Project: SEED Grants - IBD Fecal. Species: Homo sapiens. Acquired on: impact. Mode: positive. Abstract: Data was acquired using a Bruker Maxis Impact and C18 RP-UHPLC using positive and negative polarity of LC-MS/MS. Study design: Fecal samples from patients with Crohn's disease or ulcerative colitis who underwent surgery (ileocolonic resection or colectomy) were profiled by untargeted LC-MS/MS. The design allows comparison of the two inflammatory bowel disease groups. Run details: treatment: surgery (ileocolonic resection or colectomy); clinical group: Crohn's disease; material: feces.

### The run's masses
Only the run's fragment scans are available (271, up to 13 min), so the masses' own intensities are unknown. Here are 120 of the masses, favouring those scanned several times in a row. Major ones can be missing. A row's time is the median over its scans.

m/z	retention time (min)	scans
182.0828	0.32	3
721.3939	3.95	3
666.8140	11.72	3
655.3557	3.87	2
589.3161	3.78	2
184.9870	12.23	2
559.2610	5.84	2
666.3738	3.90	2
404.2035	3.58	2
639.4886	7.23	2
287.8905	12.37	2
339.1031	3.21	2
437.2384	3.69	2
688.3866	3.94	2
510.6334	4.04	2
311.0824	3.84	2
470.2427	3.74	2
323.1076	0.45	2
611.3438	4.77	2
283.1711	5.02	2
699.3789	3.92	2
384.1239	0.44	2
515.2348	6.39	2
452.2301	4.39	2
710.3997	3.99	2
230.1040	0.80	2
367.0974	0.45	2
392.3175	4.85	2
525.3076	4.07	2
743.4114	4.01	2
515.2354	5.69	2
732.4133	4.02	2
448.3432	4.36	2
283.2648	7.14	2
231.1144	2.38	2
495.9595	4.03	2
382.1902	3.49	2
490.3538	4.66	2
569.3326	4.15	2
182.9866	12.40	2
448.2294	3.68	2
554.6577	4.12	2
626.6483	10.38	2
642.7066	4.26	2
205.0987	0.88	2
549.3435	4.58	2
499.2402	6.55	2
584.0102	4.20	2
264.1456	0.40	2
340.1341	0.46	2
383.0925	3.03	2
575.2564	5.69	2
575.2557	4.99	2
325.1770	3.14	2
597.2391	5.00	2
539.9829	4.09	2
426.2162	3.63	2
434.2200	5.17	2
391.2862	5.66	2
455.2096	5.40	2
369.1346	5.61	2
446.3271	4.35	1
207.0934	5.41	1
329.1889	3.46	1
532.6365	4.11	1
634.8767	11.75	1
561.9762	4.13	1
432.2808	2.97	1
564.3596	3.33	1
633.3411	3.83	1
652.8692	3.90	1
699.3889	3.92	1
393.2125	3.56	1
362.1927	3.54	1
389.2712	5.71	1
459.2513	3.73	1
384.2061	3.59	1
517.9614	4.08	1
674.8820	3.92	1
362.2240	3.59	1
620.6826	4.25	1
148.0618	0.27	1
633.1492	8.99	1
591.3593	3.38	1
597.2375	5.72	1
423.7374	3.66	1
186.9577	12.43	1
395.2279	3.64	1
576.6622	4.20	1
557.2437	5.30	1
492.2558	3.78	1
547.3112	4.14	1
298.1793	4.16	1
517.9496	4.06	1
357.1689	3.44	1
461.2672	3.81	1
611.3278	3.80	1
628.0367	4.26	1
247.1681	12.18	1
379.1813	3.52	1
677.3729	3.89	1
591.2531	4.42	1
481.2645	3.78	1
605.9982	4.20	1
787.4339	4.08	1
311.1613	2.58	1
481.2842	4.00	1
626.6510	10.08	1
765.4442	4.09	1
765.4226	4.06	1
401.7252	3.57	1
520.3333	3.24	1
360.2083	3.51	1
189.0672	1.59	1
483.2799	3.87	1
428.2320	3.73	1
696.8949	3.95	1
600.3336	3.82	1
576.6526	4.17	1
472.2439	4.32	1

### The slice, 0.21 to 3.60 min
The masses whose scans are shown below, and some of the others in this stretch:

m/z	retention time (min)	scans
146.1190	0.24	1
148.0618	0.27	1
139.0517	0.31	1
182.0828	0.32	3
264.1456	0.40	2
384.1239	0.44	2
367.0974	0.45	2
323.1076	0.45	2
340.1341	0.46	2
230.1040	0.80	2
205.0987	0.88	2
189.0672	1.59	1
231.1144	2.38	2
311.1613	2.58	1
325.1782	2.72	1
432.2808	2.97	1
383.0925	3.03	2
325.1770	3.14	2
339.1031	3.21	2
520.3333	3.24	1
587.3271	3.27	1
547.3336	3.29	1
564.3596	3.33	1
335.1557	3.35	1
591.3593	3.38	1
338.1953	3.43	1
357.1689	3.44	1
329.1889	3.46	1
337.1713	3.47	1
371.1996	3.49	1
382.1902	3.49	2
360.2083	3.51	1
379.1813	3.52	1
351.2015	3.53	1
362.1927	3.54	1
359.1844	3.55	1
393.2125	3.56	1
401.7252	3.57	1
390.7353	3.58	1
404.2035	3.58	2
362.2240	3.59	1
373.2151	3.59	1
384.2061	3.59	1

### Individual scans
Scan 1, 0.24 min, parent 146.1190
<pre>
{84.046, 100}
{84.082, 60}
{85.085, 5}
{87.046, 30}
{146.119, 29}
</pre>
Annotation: Ion formula probably C7H16NO2+. (p = 0.88).
Peak formulas, by exact mass:
  84.046 C4H6NO+
  84.082 C5H10N+ (C2H6O2 lost)
  87.046 C4H7O2+ (C3H9N lost)
  146.119 precursor

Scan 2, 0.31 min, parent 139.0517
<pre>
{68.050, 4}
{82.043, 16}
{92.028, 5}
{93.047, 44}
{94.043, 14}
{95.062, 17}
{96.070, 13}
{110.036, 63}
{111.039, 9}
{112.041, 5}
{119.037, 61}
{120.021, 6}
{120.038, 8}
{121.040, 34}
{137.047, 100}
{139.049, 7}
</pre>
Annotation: Likely Urocanic acid, O=C(O)C=Cc1cnc[nH]1 (C6H6N2O2, [M+H]+).

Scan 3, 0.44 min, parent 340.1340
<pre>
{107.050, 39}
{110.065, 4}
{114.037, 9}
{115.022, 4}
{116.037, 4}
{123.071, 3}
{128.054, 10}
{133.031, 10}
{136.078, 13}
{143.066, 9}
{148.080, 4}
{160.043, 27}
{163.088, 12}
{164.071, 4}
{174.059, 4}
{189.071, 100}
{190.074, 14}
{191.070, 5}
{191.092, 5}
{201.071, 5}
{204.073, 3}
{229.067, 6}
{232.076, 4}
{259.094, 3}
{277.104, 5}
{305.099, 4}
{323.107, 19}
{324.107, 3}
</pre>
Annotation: Tentatively CC1(C)SC(CNC(=O)C(N)c2ccc(O)cc2)NC1C(=O)O (C15H21N3O4S, [M+H]+). (p = 0.61).
Peak formulas, by exact mass:
  107.050 C7H7O+
  114.037 C5H8NS+
  128.054 C6H10NS+
  133.031 C8H5O2+
  136.078 C8H10NO+
  143.066 C6H11N2S+
  160.043 C6H10NO2S+
  163.088 C9H11N2O+
  164.071 C9H10NO2+
  174.059 C7H12NO2S+
  189.071 C7H13N2O2S+
  201.071 C8H13N2O2S+
  229.067 C9H13N2O3S+
  277.104 C14H17N2O2S+ (CH5NO2 lost)
  305.099 C15H17N2O3S+ (H2O + NH3 lost)
  323.107 C15H19N2O4S+ (NH3 lost)
Ranked candidates for C15H21N3O4S [M+H]+:
  0.61 CC1(C)SC(CNC(=O)C(N)c2ccc(O)cc2)NC1C(=O)O
  0.39 none of these

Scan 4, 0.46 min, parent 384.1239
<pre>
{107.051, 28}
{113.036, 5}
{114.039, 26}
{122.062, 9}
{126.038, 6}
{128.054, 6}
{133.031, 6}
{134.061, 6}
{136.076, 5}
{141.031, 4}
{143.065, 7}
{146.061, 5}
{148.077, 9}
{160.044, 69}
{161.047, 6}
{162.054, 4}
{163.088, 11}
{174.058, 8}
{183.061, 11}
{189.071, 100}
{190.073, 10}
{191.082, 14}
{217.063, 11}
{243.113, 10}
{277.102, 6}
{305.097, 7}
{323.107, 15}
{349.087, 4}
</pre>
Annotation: [M+H]+ of C16H21N3O6S; a weak lead is amoxicilloic acid, CC1(C)SC(C(NC(=O)C(N)c2ccc(O)cc2)C(=O)O)NC1C(=O)O or something close to it. (p = 0.59).
Peak formulas, by exact mass:
  107.051 C7H7O+
  113.036 C4H5N2O2+
  114.039 C5H8NS+
  122.062 C7H8NO+
  126.038 C6H8NS+
  128.054 C6H10NS+
  133.031 C8H5O2+
  134.061 C8H8NO+
  136.076 C8H10NO+
  141.031 C5H5N2O3+
  143.065 C6H11N2S+
  146.061 C9H8NO+
  148.077 C9H10NO+
  160.044 C6H10NO2S+
  163.088 C9H11N2O+
  191.082 C10H11N2O2+
  217.063 C11H9N2O3+
  243.113 C14H15N2O2+
  277.102 C14H17N2O2S+
  305.097 C15H17N2O3S+ (CH5NO3 lost)
  323.107 C15H19N2O4S+ (CH3NO2 lost)
  349.087 C16H17N2O5S+ (H2O + NH3 lost)

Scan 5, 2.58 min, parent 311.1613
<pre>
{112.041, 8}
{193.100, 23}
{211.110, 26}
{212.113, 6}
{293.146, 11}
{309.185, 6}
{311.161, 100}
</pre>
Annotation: Ion formula probably C15H23N2O5+. (p = 0.68).
Peak formulas, by exact mass:
  112.041 C5H6NO2+
  193.100 C10H13N2O2+
  211.110 C10H15N2O3+
  311.161 precursor
Ranked candidates for C15H22N2O5 [M+H]+:
  0.31 5-[[3-(4-carboxybutoxy)-2-pyridinyl]amino]pentanoic acid, O=C(O)CCCCNc1ncccc1OCCCCC(=O)O
  0.03 O=C(O)CCCCN(CCCCC(=O)O)c1ncccc1O (in silico)
  0.66 none of these

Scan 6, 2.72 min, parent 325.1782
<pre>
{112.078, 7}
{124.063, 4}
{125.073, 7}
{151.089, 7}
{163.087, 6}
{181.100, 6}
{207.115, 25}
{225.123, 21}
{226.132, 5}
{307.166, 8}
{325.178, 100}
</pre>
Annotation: Ion formula probably C16H25N2O5+. A better scan would help confirm this. (p = 0.78).
Peak formulas, by exact mass:
  112.078 C6H10NO+
  124.063 C3H10NO4+
  125.073 C6H9N2O+
  151.089 C8H11N2O+
  163.087 C9H11N2O+
  181.100 C9H13N2O2+
  207.115 C11H15N2O2+
  225.123 C11H17N2O3+
  307.166 C16H23N2O4+ (H2O lost)
  325.178 precursor

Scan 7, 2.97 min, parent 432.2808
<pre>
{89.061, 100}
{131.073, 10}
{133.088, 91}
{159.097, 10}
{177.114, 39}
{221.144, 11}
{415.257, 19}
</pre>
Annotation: Likely Nonaethylene glycol, OCCOCCOCCOCCOCCOCCOCCOCCOCCO (C18H38O10, [M+NH4]+). (p = 0.88). Likely class: Organooxygen compounds.
Peak formulas, by exact mass:
  89.061 C4H9O2+ from *CCOCCO
  131.073 C6H11O3+
  415.257 C18H39O10+ (NH3 lost)
Ranked candidates for C18H38O10 [M+NH4]+:
  0.88 Nonaethylene glycol, OCCOCCOCCOCCOCCOCCOCCOCCOCCO
  0.12 none of these

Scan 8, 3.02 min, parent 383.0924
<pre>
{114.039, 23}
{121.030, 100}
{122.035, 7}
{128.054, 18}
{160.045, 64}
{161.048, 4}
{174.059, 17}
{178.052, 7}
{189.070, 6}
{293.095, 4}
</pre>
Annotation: C16H19N2O7S+; most likely C16H18N2O7S as [M+H]+. No structure assigned. A better scan would help confirm this. (p = 0.89).
Peak formulas, by exact mass:
  114.039 C5H8NS+
  121.030 C7H5O2+
  128.054 C6H10NS+
  160.045 C6H10NO2S+
  174.059 C7H12NO2S+
  178.052 C9H8NO3+
Ranked candidates for C16H18N2O7S [M+H]+:
  0.18 CC1(C)SC(C(NC(=O)C(=O)c2ccc(O)cc2)C(=O)O)NC1C(=O)O (in silico)
  0.82 none of these

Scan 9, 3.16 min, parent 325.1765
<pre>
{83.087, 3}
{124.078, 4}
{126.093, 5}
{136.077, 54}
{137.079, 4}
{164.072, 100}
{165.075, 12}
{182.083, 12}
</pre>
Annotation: Ion formula probably C16H25N2O5+. This spectrum alone may not be enough to confirm it. (p = 0.70).
Peak formulas, by exact mass:
  126.093 C7H12NO+
  136.077 C8H10NO+
  164.072 C9H10NO2+
  182.083 C9H12NO3+

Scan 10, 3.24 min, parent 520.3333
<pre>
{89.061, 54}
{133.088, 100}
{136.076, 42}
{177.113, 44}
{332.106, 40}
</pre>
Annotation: Ion formula probably C22H50NO12+. (p = 0.90). Likely class: Organooxygen compounds.
Peak formulas, by exact mass:
  89.061 C4H9O2+

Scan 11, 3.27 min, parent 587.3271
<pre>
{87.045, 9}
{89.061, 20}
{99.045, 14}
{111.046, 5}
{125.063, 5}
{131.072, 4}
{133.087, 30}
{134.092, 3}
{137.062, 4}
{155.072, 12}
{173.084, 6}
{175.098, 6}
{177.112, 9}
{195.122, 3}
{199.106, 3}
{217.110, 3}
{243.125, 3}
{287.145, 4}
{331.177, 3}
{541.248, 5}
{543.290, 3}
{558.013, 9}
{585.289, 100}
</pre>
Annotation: Ion formula probably C26H51O14+.

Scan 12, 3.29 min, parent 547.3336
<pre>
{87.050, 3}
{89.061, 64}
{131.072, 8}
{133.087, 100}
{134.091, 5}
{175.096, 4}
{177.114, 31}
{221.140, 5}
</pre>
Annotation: Tentatively dodecaethylene glycol, OCCOCCOCCOCCOCCOCCOCCOCCOCCOCCOCCOCCO (C24H50O13, [M+H]+). (p = 0.69). Likely class: Organooxygen compounds.
Peak formulas, by exact mass:
  89.061 C4H9O2+
  131.072 C6H11O3+
  221.140 C10H21O5+
Ranked candidates for C24H50O13 [M+H]+:
  0.69 dodecaethylene glycol, OCCOCCOCCOCCOCCOCCOCCOCCOCCOCCOCCOCCO
  0.31 none of these

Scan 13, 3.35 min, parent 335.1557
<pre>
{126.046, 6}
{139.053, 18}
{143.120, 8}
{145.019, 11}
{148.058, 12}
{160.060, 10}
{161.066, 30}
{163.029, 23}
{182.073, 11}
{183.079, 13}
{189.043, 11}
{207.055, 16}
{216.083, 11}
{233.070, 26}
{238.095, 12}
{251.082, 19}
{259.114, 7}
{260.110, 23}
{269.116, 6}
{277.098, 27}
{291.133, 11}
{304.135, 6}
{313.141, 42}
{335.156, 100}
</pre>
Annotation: Reads as metal adduct ion. (p = 0.70)

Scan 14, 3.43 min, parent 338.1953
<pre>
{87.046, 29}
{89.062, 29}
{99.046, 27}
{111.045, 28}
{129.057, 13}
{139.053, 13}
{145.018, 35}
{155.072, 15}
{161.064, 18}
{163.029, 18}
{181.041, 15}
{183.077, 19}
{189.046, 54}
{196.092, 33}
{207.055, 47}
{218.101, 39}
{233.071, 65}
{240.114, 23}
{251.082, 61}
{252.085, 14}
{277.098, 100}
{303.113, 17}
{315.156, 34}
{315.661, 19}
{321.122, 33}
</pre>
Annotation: By mass alone: 89.062 C4H9O2+, 87.046 C4H7O2+. Often a marker: 89.062 (polyethylene glycol unit); isomers are possible.

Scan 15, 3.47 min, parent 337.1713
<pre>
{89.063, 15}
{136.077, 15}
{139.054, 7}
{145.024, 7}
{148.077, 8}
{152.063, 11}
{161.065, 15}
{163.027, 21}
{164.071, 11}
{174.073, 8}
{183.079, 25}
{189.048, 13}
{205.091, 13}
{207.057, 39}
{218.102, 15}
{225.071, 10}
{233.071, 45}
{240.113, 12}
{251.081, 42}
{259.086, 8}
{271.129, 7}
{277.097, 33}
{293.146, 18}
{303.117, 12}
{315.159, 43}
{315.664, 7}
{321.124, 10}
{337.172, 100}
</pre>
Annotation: Probably not a sample metabolite as such: calcium adduct ion, CaC17H29O4+. (p = 0.61)

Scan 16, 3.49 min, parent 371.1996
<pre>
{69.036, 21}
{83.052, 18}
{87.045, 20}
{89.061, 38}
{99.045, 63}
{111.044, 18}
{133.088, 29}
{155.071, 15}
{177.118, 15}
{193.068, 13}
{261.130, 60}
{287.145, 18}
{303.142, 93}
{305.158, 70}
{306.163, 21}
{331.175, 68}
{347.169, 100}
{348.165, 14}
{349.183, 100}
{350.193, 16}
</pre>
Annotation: By mass alone: 89.061 C4H9O2+, 87.045 C4H7O2+, 83.052 C5H7O+, 69.036 C4H5O+. Often a marker: 89.061 (polyethylene glycol unit); isomers are possible.

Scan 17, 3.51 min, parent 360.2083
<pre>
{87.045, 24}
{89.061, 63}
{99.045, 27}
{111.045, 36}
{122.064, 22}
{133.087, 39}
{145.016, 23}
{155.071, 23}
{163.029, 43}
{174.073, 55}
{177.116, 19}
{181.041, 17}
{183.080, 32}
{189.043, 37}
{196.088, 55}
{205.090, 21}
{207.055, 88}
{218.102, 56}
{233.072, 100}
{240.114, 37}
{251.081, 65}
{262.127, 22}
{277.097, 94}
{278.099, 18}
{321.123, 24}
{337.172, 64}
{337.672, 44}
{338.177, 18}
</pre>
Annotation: By mass alone: 89.061 C4H9O2+, 87.045 C4H7O2+. Often a marker: 89.061 (polyethylene glycol unit); isomers are possible.

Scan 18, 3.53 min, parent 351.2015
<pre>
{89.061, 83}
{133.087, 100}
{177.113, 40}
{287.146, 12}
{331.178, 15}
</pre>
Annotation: By mass alone: 89.061 C4H9O2+. Often a marker: 89.061 (polyethylene glycol unit); isomers are possible. Formula candidates: C16H31O8+, score 0.57. The first would be C16H30O8 as [M+H]+.

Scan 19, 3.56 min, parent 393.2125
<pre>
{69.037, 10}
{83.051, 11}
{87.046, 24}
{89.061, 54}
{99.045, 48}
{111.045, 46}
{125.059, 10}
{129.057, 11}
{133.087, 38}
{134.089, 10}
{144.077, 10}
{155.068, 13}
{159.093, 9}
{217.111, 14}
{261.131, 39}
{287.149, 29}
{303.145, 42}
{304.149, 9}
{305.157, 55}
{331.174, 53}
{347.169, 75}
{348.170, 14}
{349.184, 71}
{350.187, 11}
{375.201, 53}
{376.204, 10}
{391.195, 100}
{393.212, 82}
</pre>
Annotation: Ion formula probably C16H34NaO9+. (p = 0.49).
Peak formulas, by exact mass:
  83.051 C5H7O+
  87.046 C4H7O2+
  89.061 C4H9O2+
  99.045 C5H7O2+
  111.045 C6H7O2+
  125.059 C5H10NaO2+
  129.057 C6H9O3+
  155.068 C6H12NaO3+
  261.131 C10H22NaO6+
  305.157 C12H26NaO7+ (C4H8O2 lost)
  331.174 C14H28NaO7+ (C2H6O2 lost)
  347.169 C14H28NaO8+ (C2H6O lost)
  349.184 C14H30NaO8+ (C2H4O lost)
  375.201 C16H32NaO8+ (H2O lost)
  393.212 precursor

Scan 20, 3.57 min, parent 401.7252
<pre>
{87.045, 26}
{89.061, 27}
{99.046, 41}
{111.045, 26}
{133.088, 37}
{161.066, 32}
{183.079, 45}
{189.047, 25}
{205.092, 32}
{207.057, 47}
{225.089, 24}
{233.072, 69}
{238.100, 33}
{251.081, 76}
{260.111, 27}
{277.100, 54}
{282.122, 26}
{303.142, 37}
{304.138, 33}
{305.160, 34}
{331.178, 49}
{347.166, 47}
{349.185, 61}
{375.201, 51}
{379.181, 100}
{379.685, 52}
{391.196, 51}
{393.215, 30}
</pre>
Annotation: By mass alone: 89.061 C4H9O2+, 87.045 C4H7O2+. Often a marker: 89.061 (polyethylene glycol unit); isomers are possible.

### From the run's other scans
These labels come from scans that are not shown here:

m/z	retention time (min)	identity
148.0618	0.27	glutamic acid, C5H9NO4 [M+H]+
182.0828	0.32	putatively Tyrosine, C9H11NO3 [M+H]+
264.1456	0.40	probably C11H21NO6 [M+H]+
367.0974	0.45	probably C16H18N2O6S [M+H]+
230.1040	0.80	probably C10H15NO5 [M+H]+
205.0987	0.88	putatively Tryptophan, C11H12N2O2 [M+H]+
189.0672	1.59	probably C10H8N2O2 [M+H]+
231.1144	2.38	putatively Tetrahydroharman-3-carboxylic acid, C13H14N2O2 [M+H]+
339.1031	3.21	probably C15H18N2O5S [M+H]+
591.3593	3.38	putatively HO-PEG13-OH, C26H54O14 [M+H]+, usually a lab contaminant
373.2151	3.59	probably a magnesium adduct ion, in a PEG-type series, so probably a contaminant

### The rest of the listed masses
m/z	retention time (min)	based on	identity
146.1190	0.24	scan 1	tentatively C7H16NO2+
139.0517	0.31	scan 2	likely Urocanic acid, C6H6N2O2 [M+H]+
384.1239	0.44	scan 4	tentatively amoxicilloic acid or an isomer, C16H21N3O6S [M+H]+
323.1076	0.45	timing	probably [M+H-NH3]+ of the molecule that gives 340.1341 (tentatively CC1(C)SC(CNC(=O)C(N)c2ccc(O)cc2)NC1C(=O)O)
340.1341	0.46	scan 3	tentatively CC1(C)SC(CNC(=O)C(N)c2ccc(O)cc2)NC1C(=O)O, C15H21N3O4S [M+H]+
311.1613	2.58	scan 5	tentatively C15H23N2O5+
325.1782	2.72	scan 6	tentatively C16H25N2O5+
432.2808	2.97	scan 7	likely Nonaethylene glycol, C18H38O10 [M+NH4]+, usually a lab contaminant
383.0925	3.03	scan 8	probably C16H18N2O7S [M+H]+
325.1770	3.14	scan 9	tentatively C16H25N2O5+
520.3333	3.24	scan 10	tentatively C22H50NO12+
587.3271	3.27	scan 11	tentatively C26H51O14+
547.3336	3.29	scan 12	tentatively dodecaethylene glycol, C24H50O13 [M+H]+, usually a lab contaminant
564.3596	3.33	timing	probably [M+NH4]+ of the molecule that gives 547.3336 (tentatively dodecaethylene glycol), usually a lab contaminant
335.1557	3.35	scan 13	probably a metal adduct ion
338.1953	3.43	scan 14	unlabelled
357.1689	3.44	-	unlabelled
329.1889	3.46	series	probably an ethoxylated polymer, one of a series with steps of C2H4O
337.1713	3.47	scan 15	probably a calcium adduct ion
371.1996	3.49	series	probably an ethoxylated polymer, one of a series with steps of C2H4O
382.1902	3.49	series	probably an ethoxylated polymer, one of a series with steps of C2H4O
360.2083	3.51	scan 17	unlabelled
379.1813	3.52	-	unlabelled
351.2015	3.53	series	probably an ethoxylated polymer, one of a series with steps of C2H4O
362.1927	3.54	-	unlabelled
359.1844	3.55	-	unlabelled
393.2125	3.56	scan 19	tentatively C16H34NaO9+, in a PEG-type series, so probably a contaminant
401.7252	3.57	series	probably an ethoxylated polymer, one of a series with steps of C2H4O
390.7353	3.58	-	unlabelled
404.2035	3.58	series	probably an ethoxylated polymer, one of a series with steps of C2H4O
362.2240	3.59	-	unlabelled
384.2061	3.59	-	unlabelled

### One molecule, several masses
- At 0.46 min, 2 masses probably come from one molecule, tentatively CC1(C)SC(CNC(=O)C(N)c2ccc(O)cc2)NC1C(=O)O (C15H21N3O4S): 340.1341 [M+H]+ and 323.1076 [M+H-NH3]+.
- At 3.29 min, 2 masses probably come from one molecule, tentatively dodecaethylene glycol (C24H50O13), usually a lab contaminant: 547.3336 [M+H]+ and 564.3596 [M+NH4]+.